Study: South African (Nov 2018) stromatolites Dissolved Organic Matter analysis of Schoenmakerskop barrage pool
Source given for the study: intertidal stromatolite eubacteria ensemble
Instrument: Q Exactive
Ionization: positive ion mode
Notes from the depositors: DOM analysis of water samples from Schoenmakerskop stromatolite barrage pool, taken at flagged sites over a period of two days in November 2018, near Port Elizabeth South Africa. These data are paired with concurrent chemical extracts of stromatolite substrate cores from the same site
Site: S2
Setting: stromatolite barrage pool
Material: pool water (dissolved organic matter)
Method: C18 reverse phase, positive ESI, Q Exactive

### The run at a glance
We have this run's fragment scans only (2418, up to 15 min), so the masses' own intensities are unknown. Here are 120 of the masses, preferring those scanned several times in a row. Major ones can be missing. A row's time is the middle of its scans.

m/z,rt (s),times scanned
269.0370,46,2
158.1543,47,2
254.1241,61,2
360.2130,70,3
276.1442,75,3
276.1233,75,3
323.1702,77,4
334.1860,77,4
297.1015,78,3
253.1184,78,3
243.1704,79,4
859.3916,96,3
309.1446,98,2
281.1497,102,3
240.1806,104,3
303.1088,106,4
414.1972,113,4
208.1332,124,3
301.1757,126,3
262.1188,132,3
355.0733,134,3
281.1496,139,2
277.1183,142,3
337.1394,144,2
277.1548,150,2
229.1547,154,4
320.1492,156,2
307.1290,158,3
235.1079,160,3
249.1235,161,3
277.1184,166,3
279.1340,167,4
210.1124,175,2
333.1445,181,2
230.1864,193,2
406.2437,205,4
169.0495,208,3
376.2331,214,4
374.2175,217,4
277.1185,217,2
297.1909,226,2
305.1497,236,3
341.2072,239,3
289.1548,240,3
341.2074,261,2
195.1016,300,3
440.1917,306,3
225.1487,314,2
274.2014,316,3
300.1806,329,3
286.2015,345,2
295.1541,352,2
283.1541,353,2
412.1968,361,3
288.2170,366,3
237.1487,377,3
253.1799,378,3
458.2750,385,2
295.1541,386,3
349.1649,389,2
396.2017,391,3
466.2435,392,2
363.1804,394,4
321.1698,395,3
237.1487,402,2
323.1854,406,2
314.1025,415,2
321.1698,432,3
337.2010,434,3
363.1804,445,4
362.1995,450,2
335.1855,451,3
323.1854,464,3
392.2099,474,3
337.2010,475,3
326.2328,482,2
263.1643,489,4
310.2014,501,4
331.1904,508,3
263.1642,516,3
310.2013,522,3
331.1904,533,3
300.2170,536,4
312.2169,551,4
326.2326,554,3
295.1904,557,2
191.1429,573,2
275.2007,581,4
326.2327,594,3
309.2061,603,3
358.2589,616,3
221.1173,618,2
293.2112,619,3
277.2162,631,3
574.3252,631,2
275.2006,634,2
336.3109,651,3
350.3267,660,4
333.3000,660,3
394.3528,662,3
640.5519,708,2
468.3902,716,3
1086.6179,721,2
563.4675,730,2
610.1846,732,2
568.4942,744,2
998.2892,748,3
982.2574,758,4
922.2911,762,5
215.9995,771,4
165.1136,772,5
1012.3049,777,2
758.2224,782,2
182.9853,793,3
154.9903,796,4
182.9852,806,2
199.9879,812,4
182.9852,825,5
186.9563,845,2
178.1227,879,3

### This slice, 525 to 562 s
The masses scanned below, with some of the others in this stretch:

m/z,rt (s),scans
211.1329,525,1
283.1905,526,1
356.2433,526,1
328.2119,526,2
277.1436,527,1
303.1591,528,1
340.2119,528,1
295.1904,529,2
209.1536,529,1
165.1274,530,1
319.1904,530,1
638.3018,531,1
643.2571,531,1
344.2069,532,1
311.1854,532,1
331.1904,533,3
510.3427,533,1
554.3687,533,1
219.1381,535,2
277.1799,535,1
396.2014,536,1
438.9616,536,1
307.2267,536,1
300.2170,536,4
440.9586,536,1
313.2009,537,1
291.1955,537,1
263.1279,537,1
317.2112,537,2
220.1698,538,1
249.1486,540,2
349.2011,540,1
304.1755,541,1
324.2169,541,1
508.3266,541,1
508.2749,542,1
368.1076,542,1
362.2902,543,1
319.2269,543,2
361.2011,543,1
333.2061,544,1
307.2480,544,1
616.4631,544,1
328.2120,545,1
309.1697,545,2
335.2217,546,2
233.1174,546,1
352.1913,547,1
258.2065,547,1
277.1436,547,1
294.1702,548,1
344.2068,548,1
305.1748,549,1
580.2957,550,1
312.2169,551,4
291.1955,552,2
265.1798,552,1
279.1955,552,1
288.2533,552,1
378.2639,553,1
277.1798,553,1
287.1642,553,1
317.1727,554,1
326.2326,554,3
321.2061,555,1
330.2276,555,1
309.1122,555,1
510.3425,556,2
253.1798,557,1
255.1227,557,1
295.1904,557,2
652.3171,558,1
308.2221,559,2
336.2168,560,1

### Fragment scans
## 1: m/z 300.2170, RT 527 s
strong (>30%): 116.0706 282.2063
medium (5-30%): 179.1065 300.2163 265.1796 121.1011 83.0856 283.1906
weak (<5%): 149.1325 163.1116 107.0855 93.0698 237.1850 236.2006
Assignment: Likely formula C16H29NO4 ([M+H]+, ion C16H30NO4+). Class: Carboxylic acids and derivatives.
Ranked candidates for C16H29NO4 [M+H]+: 3-hydroxyundecanoyl proline, CCCCCCCCC(O)CC(=O)N1CCCC1C(=O)O (in silico) (0.09); something else (0.91)
Peak assignments: 83.0856 C6H11+; 93.0698 C7H9+; 107.0855 C8H11+; 116.0706 C5H10NO2+; 149.1325 C11H17+; 163.1116 C11H15O+; 265.1796 C16H25O3+ (H2O + NH3 lost); 282.2063 C16H28NO3+ (H2O lost); 283.1906 C16H27O4+ (NH3 lost); 300.2163 precursor

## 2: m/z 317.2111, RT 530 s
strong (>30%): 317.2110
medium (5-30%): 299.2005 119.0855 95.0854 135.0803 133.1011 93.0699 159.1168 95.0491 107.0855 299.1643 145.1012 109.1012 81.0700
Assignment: Likely formula C20H28O3 ([M+H]+, ion C20H29O3+).
Ranked candidates for C20H28O3 [M+H]+: Gestronol, CC(=O)C1(O)CCC2C3CCC4=CC(=O)CCC4C3CCC21C (0.12); CC1=C2C(=O)CC2(C)C2CC3C4(O)CC(C)C2(CC1)C3(C)CO4 (0.03); something else (0.85)
Peak assignments: 81.0700 C6H9+; 93.0699 C7H9+; 95.0491 C6H7O+; 95.0854 C7H11+; 107.0855 C8H11+; 109.1012 C8H13+; 119.0855 C9H11+; 133.1011 C10H13+; 135.0803 C9H11O+; 145.1012 C11H13+; 159.1168 C12H15+; 299.2005 C20H27O2+ (H2O lost); 317.2110 precursor

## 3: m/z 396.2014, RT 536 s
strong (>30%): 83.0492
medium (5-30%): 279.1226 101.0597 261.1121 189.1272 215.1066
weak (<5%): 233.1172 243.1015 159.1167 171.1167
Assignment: Likely formula C20H26O7 ([M+NH4]+, ion C20H30NO7+).
Peak assignments: 83.0492 C5H7O+; 101.0597 C5H9O2+; 189.1272 C13H17O+; 215.1066 C14H15O2+; 261.1121 C15H17O4+; 279.1226 C15H19O5+

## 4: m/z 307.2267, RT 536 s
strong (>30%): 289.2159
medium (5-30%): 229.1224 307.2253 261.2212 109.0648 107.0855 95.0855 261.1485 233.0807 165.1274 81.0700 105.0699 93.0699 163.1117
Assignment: Composition C19H31O3+; not identified further.
Peak assignments: 81.0700 C6H9+; 93.0699 C7H9+; 95.0855 C7H11+; 105.0699 C8H9+; 107.0855 C8H11+; 109.0648 C7H9O+; 163.1117 C11H15O+; 165.1274 C11H17O+; 261.2212 C18H29O+ (CH2O2 lost); 289.2159 C19H29O2+ (H2O lost); 307.2253 precursor

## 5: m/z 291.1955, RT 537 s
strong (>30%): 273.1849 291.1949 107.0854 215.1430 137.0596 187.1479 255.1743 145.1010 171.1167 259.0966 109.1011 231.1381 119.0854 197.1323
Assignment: Likely formula C18H26O3 ([M+H]+, ion C18H27O3+).
Peak assignments: 107.0854 C8H11+; 109.1011 C8H13+; 119.0854 C9H11+; 137.0596 C8H9O2+; 145.1010 C11H13+; 171.1167 C13H15+; 187.1479 C14H19+; 197.1323 C15H17+; 215.1430 C15H19O+ (C3H8O2 lost); 231.1381 C15H19O2+ (C3H8O lost); 255.1743 C18H23O+ (2 H2O lost); 273.1849 C18H25O2+ (H2O lost); 291.1949 precursor

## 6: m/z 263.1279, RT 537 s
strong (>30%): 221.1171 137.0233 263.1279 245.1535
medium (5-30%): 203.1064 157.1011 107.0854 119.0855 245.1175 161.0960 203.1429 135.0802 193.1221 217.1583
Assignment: Composition C15H19O4+; not identified further.
Peak assignments: 107.0854 C8H11+; 119.0855 C9H11+; 135.0802 C9H11O+; 137.0233 C7H5O3+; 157.1011 C12H13+; 161.0960 C11H13O+; 193.1221 C12H17O2+ (C3H2O2 lost); 203.1064 C13H15O2+ (C2H4O2 lost); 221.1171 C13H17O3+ (C2H2O lost); 245.1175 C15H17O3+ (H2O lost); 263.1279 precursor

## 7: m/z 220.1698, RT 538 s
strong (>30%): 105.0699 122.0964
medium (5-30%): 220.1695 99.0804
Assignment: Likely formula C14H21NO ([M+H]+, ion C14H22NO+). Class: Fatty Acyls.
Ranked candidates for C14H21NO [M+H]+: 3-methyl-N-(2-phenylethyl)pentanamide, CCC(C)CC(=O)NCCc1ccccc1 (0.13); Phenylethylamide 219.2, CCCCCC(=O)NCCc1ccccc1 (0.09); something else (0.78)
Peak assignments: 99.0804 C6H11O+; 105.0699 C8H9+; 122.0964 C8H12N+ (C6H10O lost); 220.1695 precursor

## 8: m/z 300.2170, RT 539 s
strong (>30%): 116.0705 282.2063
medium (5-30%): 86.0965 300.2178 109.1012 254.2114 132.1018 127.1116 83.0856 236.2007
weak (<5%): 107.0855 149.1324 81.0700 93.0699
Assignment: Likely formula C16H29NO4 ([M+H]+, ion C16H30NO4+). Class: Carboxylic acids and derivatives.
Ranked candidates for C16H29NO4 [M+H]+: 3-hydroxyundecanoyl proline, CCCCCCCCC(O)CC(=O)N1CCCC1C(=O)O (in silico) (0.09); something else (0.91)
Peak assignments: 81.0700 C6H9+; 83.0856 C6H11+; 86.0965 C5H12N+; 107.0855 C8H11+; 109.1012 C8H13+; 116.0705 C5H10NO2+; 127.1116 C8H15O+; 132.1018 C6H14NO2+; 149.1324 C11H17+; 236.2007 C15H26NO+ (CH2O2 + H2O lost); 254.2114 C15H28NO2+ (CH2O2 lost); 282.2063 C16H28NO3+ (H2O lost); 300.2178 precursor

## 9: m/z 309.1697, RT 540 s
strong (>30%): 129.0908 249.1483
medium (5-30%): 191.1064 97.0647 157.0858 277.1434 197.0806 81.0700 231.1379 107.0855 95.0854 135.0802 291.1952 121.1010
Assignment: Composition C17H25O5+; not identified further.
Peak assignments: 81.0700 C6H9+; 95.0854 C7H11+; 97.0647 C6H9O+; 107.0855 C8H11+; 129.0908 C7H13O2+; 135.0802 C9H11O+; 157.0858 C8H13O3+; 191.1064 C12H15O2+; 197.0806 C10H13O4+; 231.1379 C15H19O2+ (C2H6O3 lost); 249.1483 C15H21O3+ (C2H4O2 lost); 277.1434 C16H21O4+ (CH4O lost)

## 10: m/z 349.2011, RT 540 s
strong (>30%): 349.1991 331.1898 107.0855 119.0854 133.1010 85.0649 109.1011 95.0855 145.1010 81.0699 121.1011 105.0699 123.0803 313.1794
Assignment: Composition C20H29O5+; not identified further.
Peak assignments: 81.0699 C6H9+; 85.0649 C5H9O+; 95.0855 C7H11+; 105.0699 C8H9+; 107.0855 C8H11+; 109.1011 C8H13+; 119.0854 C9H11+; 123.0803 C8H11O+; 133.1010 C10H13+; 145.1010 C11H13+; 313.1794 C20H25O3+ (2 H2O lost); 331.1898 C20H27O4+ (H2O lost); 349.1991 precursor

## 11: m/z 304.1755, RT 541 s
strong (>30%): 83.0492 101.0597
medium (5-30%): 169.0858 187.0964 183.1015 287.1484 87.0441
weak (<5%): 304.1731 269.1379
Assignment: Composition C14H26NO6+; not identified further.
Peak assignments: 83.0492 C5H7O+; 87.0441 C4H7O2+; 101.0597 C5H9O2+; 169.0858 C9H13O3+; 183.1015 C10H15O3+; 187.0964 C9H15O4+; 287.1484 C14H23O6+ (NH3 lost); 304.1731 precursor

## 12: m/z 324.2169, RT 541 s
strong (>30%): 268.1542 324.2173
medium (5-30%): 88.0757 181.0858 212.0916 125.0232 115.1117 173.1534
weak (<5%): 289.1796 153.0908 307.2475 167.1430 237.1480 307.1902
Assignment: Composition C18H30NO4+; not identified further.
Peak assignments: 88.0757 C4H10NO+; 115.1117 C7H15O+; 125.0232 C6H5O3+; 153.0908 C9H13O2+; 173.1534 C10H21O2+; 181.0858 C10H13O3+; 212.0916 C10H14NO4+; 268.1542 C14H22NO4+ (C4H8 lost); 289.1796 C18H25O3+ (H2O + NH3 lost); 324.2173 precursor

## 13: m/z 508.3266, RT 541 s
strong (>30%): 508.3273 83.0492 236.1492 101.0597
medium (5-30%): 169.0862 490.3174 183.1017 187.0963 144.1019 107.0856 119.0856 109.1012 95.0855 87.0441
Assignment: Composition C28H46NO7+; not identified further.
Peak assignments: 83.0492 C5H7O+; 87.0441 C4H7O2+; 95.0855 C7H11+; 101.0597 C5H9O2+; 107.0856 C8H11+; 109.1012 C8H13+; 119.0856 C9H11+; 144.1019 C7H14NO2+; 169.0862 C9H13O3+; 183.1017 C10H15O3+; 187.0963 C9H15O4+; 236.1492 C10H22NO5+; 490.3174 C28H44NO6+ (H2O lost); 508.3273 precursor

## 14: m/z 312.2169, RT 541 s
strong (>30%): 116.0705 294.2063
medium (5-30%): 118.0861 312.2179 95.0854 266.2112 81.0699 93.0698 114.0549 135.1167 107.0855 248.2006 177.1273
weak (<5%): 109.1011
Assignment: Composition C17H30NO4+; not identified further. Class: Carboxylic acids and derivatives.
Peak assignments: 81.0699 C6H9+; 93.0698 C7H9+; 95.0854 C7H11+; 107.0855 C8H11+; 109.1011 C8H13+; 114.0549 C5H8NO2+; 116.0705 C5H10NO2+; 118.0861 C5H12NO2+; 135.1167 C10H15+; 177.1273 C12H17O+; 248.2006 C16H26NO+ (CH2O2 + H2O lost); 266.2112 C16H28NO2+ (CH2O2 lost); 294.2063 C17H28NO3+ (H2O lost); 312.2179 precursor

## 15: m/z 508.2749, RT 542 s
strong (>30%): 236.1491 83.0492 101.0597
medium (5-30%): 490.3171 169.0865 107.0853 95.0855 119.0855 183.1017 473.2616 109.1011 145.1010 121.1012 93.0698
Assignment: Composition C23H42NO11+; not identified further. Class: Carboxylic acids and derivatives.
Peak assignments: 83.0492 C5H7O+; 93.0698 C7H9+; 95.0855 C7H11+; 101.0597 C5H9O2+; 107.0853 C8H11+; 109.1011 C8H13+; 119.0855 C9H11+; 145.1010 C11H13+; 169.0865 C9H13O3+; 183.1017 C10H15O3+; 236.1491 C10H22NO5+; 473.2616 C23H39NO9+•

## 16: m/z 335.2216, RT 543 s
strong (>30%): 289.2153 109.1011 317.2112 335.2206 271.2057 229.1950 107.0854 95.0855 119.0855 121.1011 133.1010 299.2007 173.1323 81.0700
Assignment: Composition C20H31O4+; not identified further.
Peak assignments: 81.0700 C6H9+; 95.0855 C7H11+; 107.0854 C8H11+; 109.1011 C8H13+; 119.0855 C9H11+; 133.1010 C10H13+; 173.1323 C13H17+; 229.1950 C17H25+; 271.2057 C19H27O+ (CH2O2 + H2O lost); 289.2153 C19H29O2+ (CH2O2 lost); 299.2007 C20H27O2+ (2 H2O lost); 317.2112 C20H29O3+ (H2O lost); 335.2206 precursor

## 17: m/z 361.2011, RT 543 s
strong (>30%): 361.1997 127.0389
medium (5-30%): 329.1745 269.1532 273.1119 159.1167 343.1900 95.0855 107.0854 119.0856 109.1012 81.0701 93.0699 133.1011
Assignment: Composition C21H29O5+; not identified further.
Peak assignments: 81.0701 C6H9+; 93.0699 C7H9+; 95.0855 C7H11+; 107.0854 C8H11+; 109.1012 C8H13+; 119.0856 C9H11+; 127.0389 C6H7O3+; 133.1011 C10H13+; 159.1167 C12H15+; 269.1532 C18H21O2+ (C3H8O3 lost); 273.1119 C16H17O4+ (C5H12O lost); 329.1745 C20H25O4+ (CH4O lost); 343.1900 C21H27O4+ (H2O lost); 361.1997 precursor

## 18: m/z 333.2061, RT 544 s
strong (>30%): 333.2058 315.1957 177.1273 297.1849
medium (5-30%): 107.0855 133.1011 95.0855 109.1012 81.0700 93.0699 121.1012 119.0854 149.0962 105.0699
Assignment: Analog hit: 12,15-dihydroxy-7-methyl-8-oxabicyclo[11.3.0]hexadeca-2,10-dien-9-one | CC1CCCC=CC2CC(O)CC2C(O)C=CC(=O)O1 | [M+H-H2O]+ | delta +70.0419 | +C4H6O. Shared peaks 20, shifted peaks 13. That gives C20H29O4+. The scaffold is a hypothesis.
Peak assignments: 81.0700 C6H9+; 93.0699 C7H9+; 95.0855 C7H11+; 105.0699 C8H9+; 107.0855 C8H11+; 109.1012 C8H13+; 119.0854 C9H11+; 133.1011 C10H13+; 149.0962 C10H13O+; 177.1273 C12H17O+; 297.1849 C20H25O2+ (2 H2O lost); 315.1957 C20H27O3+ (H2O lost); 333.2058 precursor

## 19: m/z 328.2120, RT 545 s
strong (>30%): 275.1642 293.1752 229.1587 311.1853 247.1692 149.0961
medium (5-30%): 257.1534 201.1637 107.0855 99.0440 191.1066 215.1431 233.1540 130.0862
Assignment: Composition C17H30NO5+; not identified further.
Peak assignments: 99.0440 C5H7O2+; 107.0855 C8H11+; 149.0961 C10H13O+; 201.1637 C15H21+; 215.1431 C15H19O+; 229.1587 C16H21O+; 233.1540 C15H21O2+; 247.1692 C16H23O2+; 257.1534 C17H21O2+; 275.1642 C17H23O3+ (2 H2O + NH3 lost); 293.1752 C17H25O4+ (H2O + NH3 lost); 311.1853 C17H27O5+ (NH3 lost)

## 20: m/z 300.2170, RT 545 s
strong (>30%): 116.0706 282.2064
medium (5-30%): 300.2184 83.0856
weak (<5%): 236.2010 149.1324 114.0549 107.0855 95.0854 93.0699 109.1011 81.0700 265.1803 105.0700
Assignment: Likely formula C16H29NO4 ([M+H]+, ion C16H30NO4+). Class: Carboxylic acids and derivatives.
Ranked candidates for C16H29NO4 [M+H]+: 3-hydroxyundecanoyl proline, CCCCCCCCC(O)CC(=O)N1CCCC1C(=O)O (in silico) (0.09); something else (0.91)
Peak assignments: 83.0856 C6H11+; 116.0706 C5H10NO2+; 149.1324 C11H17+; 236.2010 C15H26NO+ (CH2O2 + H2O lost); 282.2064 C16H28NO3+ (H2O lost); 300.2184 precursor

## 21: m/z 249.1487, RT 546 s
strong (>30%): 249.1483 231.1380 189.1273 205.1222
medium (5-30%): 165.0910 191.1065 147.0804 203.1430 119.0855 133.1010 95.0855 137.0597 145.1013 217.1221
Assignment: Tentative: Eremofortin B (C15H20O3, [M+H]+), C=C(C)C1CC2(C)C(=CC1=O)C1OC1C(O)C2C, or a close isomer. The spectrum does not separate it from CC(C)=C1CC2(C)C(=CC1=O)C1OC1C(O)C2C. (Organoheterocyclic compounds > Oxepanes).
Peak assignments: 95.0855 C7H11+; 119.0855 C9H11+; 133.1010 C10H13+; 137.0597 C8H9O2+; 145.1013 C11H13+; 147.0804 C10H11O+; 189.1273 C13H17O+ (C2H4O2 lost); 191.1065 C12H15O2+ (C3H6O lost); 203.1430 C14H19O+ (CH2O2 lost); 231.1380 C15H19O2+ (H2O lost); 249.1483 precursor

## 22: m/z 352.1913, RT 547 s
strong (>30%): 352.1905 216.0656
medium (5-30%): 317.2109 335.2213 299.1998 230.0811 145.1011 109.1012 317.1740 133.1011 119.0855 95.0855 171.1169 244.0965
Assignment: Fragments with one fitting formula: 171.1169 C13H15+, 145.1011 C11H13+, 133.1011 C10H13+, 119.0855 C9H11+, 109.1012 C8H13+, 95.0855 C7H11+. Candidate ion formulas, none certain: C22H26NO3+, score 0.28. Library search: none.

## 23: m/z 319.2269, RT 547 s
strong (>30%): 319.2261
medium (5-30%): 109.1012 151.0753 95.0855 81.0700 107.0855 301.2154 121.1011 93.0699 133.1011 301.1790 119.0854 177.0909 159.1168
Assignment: Composition C20H31O3+; not identified further.
Peak assignments: 81.0700 C6H9+; 93.0699 C7H9+; 95.0855 C7H11+; 107.0855 C8H11+; 109.1012 C8H13+; 119.0854 C9H11+; 133.1011 C10H13+; 151.0753 C9H11O2+; 159.1168 C12H15+; 177.0909 C11H13O2+; 301.2154 C20H29O2+ (H2O lost); 319.2261 precursor

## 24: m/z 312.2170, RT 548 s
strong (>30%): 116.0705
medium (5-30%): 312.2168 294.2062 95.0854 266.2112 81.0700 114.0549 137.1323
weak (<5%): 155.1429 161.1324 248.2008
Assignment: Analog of 3-hydroxydecanoyl proline (CCCCCCCC(O)CC(=O)N1CCCC1C(=O)O); mass difference +26.0157, +C2H2. 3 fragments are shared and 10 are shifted. So [M+H]+ of C17H29NO4. Reads as C2H2 more (two carbons and a double bond). The link is tentative.
Peak assignments: 81.0700 C6H9+; 95.0854 C7H11+; 114.0549 C5H8NO2+; 116.0705 C5H10NO2+; 137.1323 C10H17+; 161.1324 C12H17+; 248.2008 C16H26NO+ (CH2O2 + H2O lost); 266.2112 C16H28NO2+ (CH2O2 lost); 294.2062 C17H28NO3+ (H2O lost); 312.2168 precursor

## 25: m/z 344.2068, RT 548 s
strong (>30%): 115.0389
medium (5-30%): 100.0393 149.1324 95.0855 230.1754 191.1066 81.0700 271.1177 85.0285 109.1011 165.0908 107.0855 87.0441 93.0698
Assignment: Composition C17H30NO6+; not identified further.
Peak assignments: 81.0700 C6H9+; 85.0285 C4H5O2+; 87.0441 C4H7O2+; 93.0698 C7H9+; 95.0855 C7H11+; 100.0393 C4H6NO2+; 107.0855 C8H11+; 109.1011 C8H13+; 115.0389 C5H7O3+; 149.1324 C11H17+; 165.0908 C10H13O2+; 230.1754 C12H24NO3+; 271.1177 C13H19O6+ (C4H11N lost)

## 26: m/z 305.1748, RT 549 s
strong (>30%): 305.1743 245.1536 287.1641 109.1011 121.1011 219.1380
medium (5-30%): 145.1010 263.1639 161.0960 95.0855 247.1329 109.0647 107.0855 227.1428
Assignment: Composition C18H25O4+; not identified further.
Peak assignments: 95.0855 C7H11+; 107.0855 C8H11+; 109.0647 C7H9O+; 109.1011 C8H13+; 145.1010 C11H13+; 161.0960 C11H13O+; 219.1380 C14H19O2+ (C4H6O2 lost); 227.1428 C16H19O+ (C2H6O3 lost); 245.1536 C16H21O2+ (C2H4O2 lost); 247.1329 C15H19O3+ (C3H6O lost); 263.1639 C16H23O3+ (C2H2O lost); 287.1641 C18H23O3+ (H2O lost); 305.1743 precursor

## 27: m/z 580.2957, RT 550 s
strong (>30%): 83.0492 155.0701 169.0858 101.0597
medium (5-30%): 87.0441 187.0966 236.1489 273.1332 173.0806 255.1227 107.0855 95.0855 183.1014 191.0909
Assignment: Likely formula C26H42O13 ([M+NH4]+, ion C26H46NO13+). Class: Carboxylic acids and derivatives.
Peak assignments: 83.0492 C5H7O+; 87.0441 C4H7O2+; 95.0855 C7H11+; 101.0597 C5H9O2+; 107.0855 C8H11+; 155.0701 C8H11O3+; 169.0858 C9H13O3+; 173.0806 C8H13O4+; 183.1014 C10H15O3+; 187.0966 C9H15O4+; 191.0909 C8H15O5+; 236.1489 C10H22NO5+; 255.1227 C13H19O5+; 273.1332 C13H21O6+

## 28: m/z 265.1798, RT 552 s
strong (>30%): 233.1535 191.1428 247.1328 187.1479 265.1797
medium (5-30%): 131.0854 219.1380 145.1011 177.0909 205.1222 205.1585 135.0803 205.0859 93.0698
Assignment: Composition C16H25O3+; not identified further.
Peak assignments: 93.0698 C7H9+; 131.0854 C10H11+; 135.0803 C9H11O+; 145.1011 C11H13+; 177.0909 C11H13O2+ (C5H12O lost); 187.1479 C14H19+ (C2H6O3 lost); 191.1428 C13H19O+ (C3H6O2 lost); 205.1222 C13H17O2+ (C3H8O lost); 205.1585 C14H21O+ (C2H4O2 lost); 219.1380 C14H19O2+ (C2H6O lost); 233.1535 C15H21O2+ (CH4O lost); 265.1797 precursor

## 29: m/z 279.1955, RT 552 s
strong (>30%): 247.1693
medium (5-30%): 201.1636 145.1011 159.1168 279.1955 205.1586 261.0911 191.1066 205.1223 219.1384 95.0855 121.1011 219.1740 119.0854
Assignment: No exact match. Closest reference: Methyl jasmonate, CCC=CCC1C(=O)CCC1CC(=O)OC ([M+H]+ 225.1485), shifted by +54.0470 (+C4H6). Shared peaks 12, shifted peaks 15. Formula C17H26O3, [M+H]+. Treat the relationship as a lead only.
Peak assignments: 95.0855 C7H11+; 119.0854 C9H11+; 145.1011 C11H13+; 159.1168 C12H15+; 191.1066 C12H15O2+ (C5H12O lost); 201.1636 C15H21+ (C2H6O3 lost); 205.1223 C13H17O2+ (C4H10O lost); 205.1586 C14H21O+ (C3H6O2 lost); 219.1384 C14H19O2+ (C3H8O lost); 219.1740 C15H23O+ (C2H4O2 lost); 247.1693 C16H23O2+ (CH4O lost); 279.1955 precursor

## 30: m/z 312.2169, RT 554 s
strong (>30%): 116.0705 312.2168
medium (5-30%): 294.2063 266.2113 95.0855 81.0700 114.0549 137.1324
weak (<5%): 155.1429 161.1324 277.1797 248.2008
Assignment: Level 3: related to the [M+H]+ ion of 3-hydroxydecanoyl proline, CCCCCCCC(O)CC(=O)N1CCCC1C(=O)O, with +C2H2 (+26.0157 Da). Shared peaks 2, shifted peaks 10. So [M+H]+ of C17H29NO4. The formula is firmer than the structure.
Peak assignments: 81.0700 C6H9+; 95.0855 C7H11+; 114.0549 C5H8NO2+; 116.0705 C5H10NO2+; 137.1324 C10H17+; 161.1324 C12H17+; 248.2008 C16H26NO+ (CH2O2 + H2O lost); 266.2113 C16H28NO2+ (CH2O2 lost); 294.2063 C17H28NO3+ (H2O lost); 312.2168 precursor

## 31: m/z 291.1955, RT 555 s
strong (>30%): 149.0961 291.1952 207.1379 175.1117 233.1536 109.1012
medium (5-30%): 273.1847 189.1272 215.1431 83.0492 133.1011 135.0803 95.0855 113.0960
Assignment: Composition C18H27O3+; not identified further.
Peak assignments: 83.0492 C5H7O+; 95.0855 C7H11+; 109.1012 C8H13+; 113.0960 C7H13O+; 133.1011 C10H13+; 135.0803 C9H11O+; 149.0961 C10H13O+; 175.1117 C12H15O+; 189.1272 C13H17O+; 207.1379 C13H19O2+ (C5H8O lost); 215.1431 C15H19O+ (C3H8O2 lost); 233.1536 C15H21O2+ (C3H6O lost); 273.1847 C18H25O2+ (H2O lost); 291.1952 precursor

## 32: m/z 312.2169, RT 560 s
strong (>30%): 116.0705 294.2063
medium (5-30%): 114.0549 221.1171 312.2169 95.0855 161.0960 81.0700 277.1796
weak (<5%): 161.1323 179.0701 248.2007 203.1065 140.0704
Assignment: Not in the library, but it fragments like 3-hydroxydecanoyl proline (CCCCCCCC(O)CC(=O)N1CCCC1C(=O)O) offset by +26.0157 = +C2H2. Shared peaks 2, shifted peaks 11. That gives C17H29NO4 ([M+H]+). The link is tentative.
Peak assignments: 81.0700 C6H9+; 95.0855 C7H11+; 114.0549 C5H8NO2+; 116.0705 C5H10NO2+; 140.0704 C7H10NO2+; 161.1323 C12H17+; 248.2007 C16H26NO+ (CH2O2 + H2O lost); 294.2063 C17H28NO3+ (H2O lost); 312.2169 precursor

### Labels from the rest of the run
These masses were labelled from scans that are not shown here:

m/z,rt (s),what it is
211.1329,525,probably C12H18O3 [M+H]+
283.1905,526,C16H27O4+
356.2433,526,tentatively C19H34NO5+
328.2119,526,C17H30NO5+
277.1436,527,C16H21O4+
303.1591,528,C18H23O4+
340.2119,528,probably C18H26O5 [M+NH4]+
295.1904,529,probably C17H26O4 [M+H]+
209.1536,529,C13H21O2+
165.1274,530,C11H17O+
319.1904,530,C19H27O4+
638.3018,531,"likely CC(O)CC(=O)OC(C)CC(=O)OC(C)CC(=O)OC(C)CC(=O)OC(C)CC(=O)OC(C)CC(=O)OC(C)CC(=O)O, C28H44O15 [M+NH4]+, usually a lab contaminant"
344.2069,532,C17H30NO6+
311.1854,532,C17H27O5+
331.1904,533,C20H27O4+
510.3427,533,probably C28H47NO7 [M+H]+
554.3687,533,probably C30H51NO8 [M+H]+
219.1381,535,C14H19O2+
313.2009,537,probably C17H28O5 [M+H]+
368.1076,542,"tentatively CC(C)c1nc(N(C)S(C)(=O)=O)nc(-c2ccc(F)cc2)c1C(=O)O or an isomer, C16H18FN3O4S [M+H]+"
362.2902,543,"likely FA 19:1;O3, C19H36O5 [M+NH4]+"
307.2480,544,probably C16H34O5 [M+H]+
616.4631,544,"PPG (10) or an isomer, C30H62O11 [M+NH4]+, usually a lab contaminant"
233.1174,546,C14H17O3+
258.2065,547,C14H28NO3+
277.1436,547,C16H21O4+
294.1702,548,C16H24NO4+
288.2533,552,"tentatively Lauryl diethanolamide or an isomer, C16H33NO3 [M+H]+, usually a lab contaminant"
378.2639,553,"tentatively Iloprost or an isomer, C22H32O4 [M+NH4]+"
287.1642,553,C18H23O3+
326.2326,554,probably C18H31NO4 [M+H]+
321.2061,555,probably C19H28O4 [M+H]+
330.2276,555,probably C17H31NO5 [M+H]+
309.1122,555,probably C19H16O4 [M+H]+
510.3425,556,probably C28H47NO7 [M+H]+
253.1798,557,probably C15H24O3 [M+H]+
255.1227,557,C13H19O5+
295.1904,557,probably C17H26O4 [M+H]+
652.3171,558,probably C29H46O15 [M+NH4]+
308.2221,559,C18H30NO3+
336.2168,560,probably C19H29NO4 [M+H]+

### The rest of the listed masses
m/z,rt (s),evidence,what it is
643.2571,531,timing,"probably [M+Na]+ of the molecule that gives 638.3018 (C28H44O15), usually a lab contaminant"
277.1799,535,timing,probably [M+H-2H2O]+ of the molecule that gives 313.2009 (C17H28O5)
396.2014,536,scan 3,probably C20H26O7 [M+NH4]+
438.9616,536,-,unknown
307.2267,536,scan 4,C19H31O3+
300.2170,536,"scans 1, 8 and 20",probably C16H29NO4 [M+H]+
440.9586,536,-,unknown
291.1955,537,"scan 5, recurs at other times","probably C18H26O3 [M+H]+ (perhaps background, or a peak's tail)"
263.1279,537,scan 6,C15H19O4+
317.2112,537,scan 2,probably C20H28O3 [M+H]+
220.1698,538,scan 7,probably C14H21NO [M+H]+
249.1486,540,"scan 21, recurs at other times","tentatively Eremofortin B or an isomer, C15H20O3 [M+H]+ (perhaps background, or a peak's tail)"
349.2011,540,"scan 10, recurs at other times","C20H29O5+ (perhaps background, or a peak's tail)"
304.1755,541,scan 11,C14H26NO6+
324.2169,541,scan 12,C18H30NO4+
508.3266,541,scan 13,C28H46NO7+
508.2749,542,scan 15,C23H42NO11+
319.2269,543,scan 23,C20H31O3+
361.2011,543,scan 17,C21H29O5+
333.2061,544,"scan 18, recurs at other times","C20H29O4+ (perhaps background, or a peak's tail)"
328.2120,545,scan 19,C17H30NO5+
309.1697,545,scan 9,C17H25O5+
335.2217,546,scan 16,C20H31O4+
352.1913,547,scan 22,unknown
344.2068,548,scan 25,C17H30NO6+
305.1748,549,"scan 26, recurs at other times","C18H25O4+ (perhaps background, or a peak's tail)"
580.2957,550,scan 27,probably C26H42O13 [M+NH4]+
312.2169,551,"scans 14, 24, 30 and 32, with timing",probably [M+H-H2O]+ of the molecule that gives 330.2276 (C17H31NO5)
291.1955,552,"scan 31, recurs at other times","C18H27O3+ (perhaps background, or a peak's tail)"
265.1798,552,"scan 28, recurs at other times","C16H25O3+ (perhaps background, or a peak's tail)"
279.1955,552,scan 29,probably C17H26O3 [M+H]+
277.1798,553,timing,probably [M+H-H2O]+ of the molecule that gives 295.1904 (C17H26O4)
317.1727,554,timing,probably [M+Na]+ of the molecule that gives 295.1904 (C17H26O4)

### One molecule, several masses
- At 531 s, 2 masses probably come from one molecule, likely CC(O)CC(=O)OC(C)CC(=O)OC(C)CC(=O)OC(C)CC(=O)OC(C)CC(=O)OC(C)CC(=O)OC(C)CC(=O)O (C28H44O15), usually a lab contaminant: 638.3018 [M+NH4]+ and 643.2571 [M+Na]+.
- At 537 s, 2 masses probably come from one molecule, C17H28O5: 313.2009 [M+H]+ and 277.1799 [M+H-2H2O]+.
- At 555 s, 2 masses probably come from one molecule, C17H31NO5: 330.2276 [M+H]+ and 312.2169 [M+H-H2O]+.
- At 557 s, 3 masses probably come from one molecule, C17H26O4: 295.1904 [M+H]+, 317.1727 [M+Na]+ and 277.1798 [M+H-H2O]+.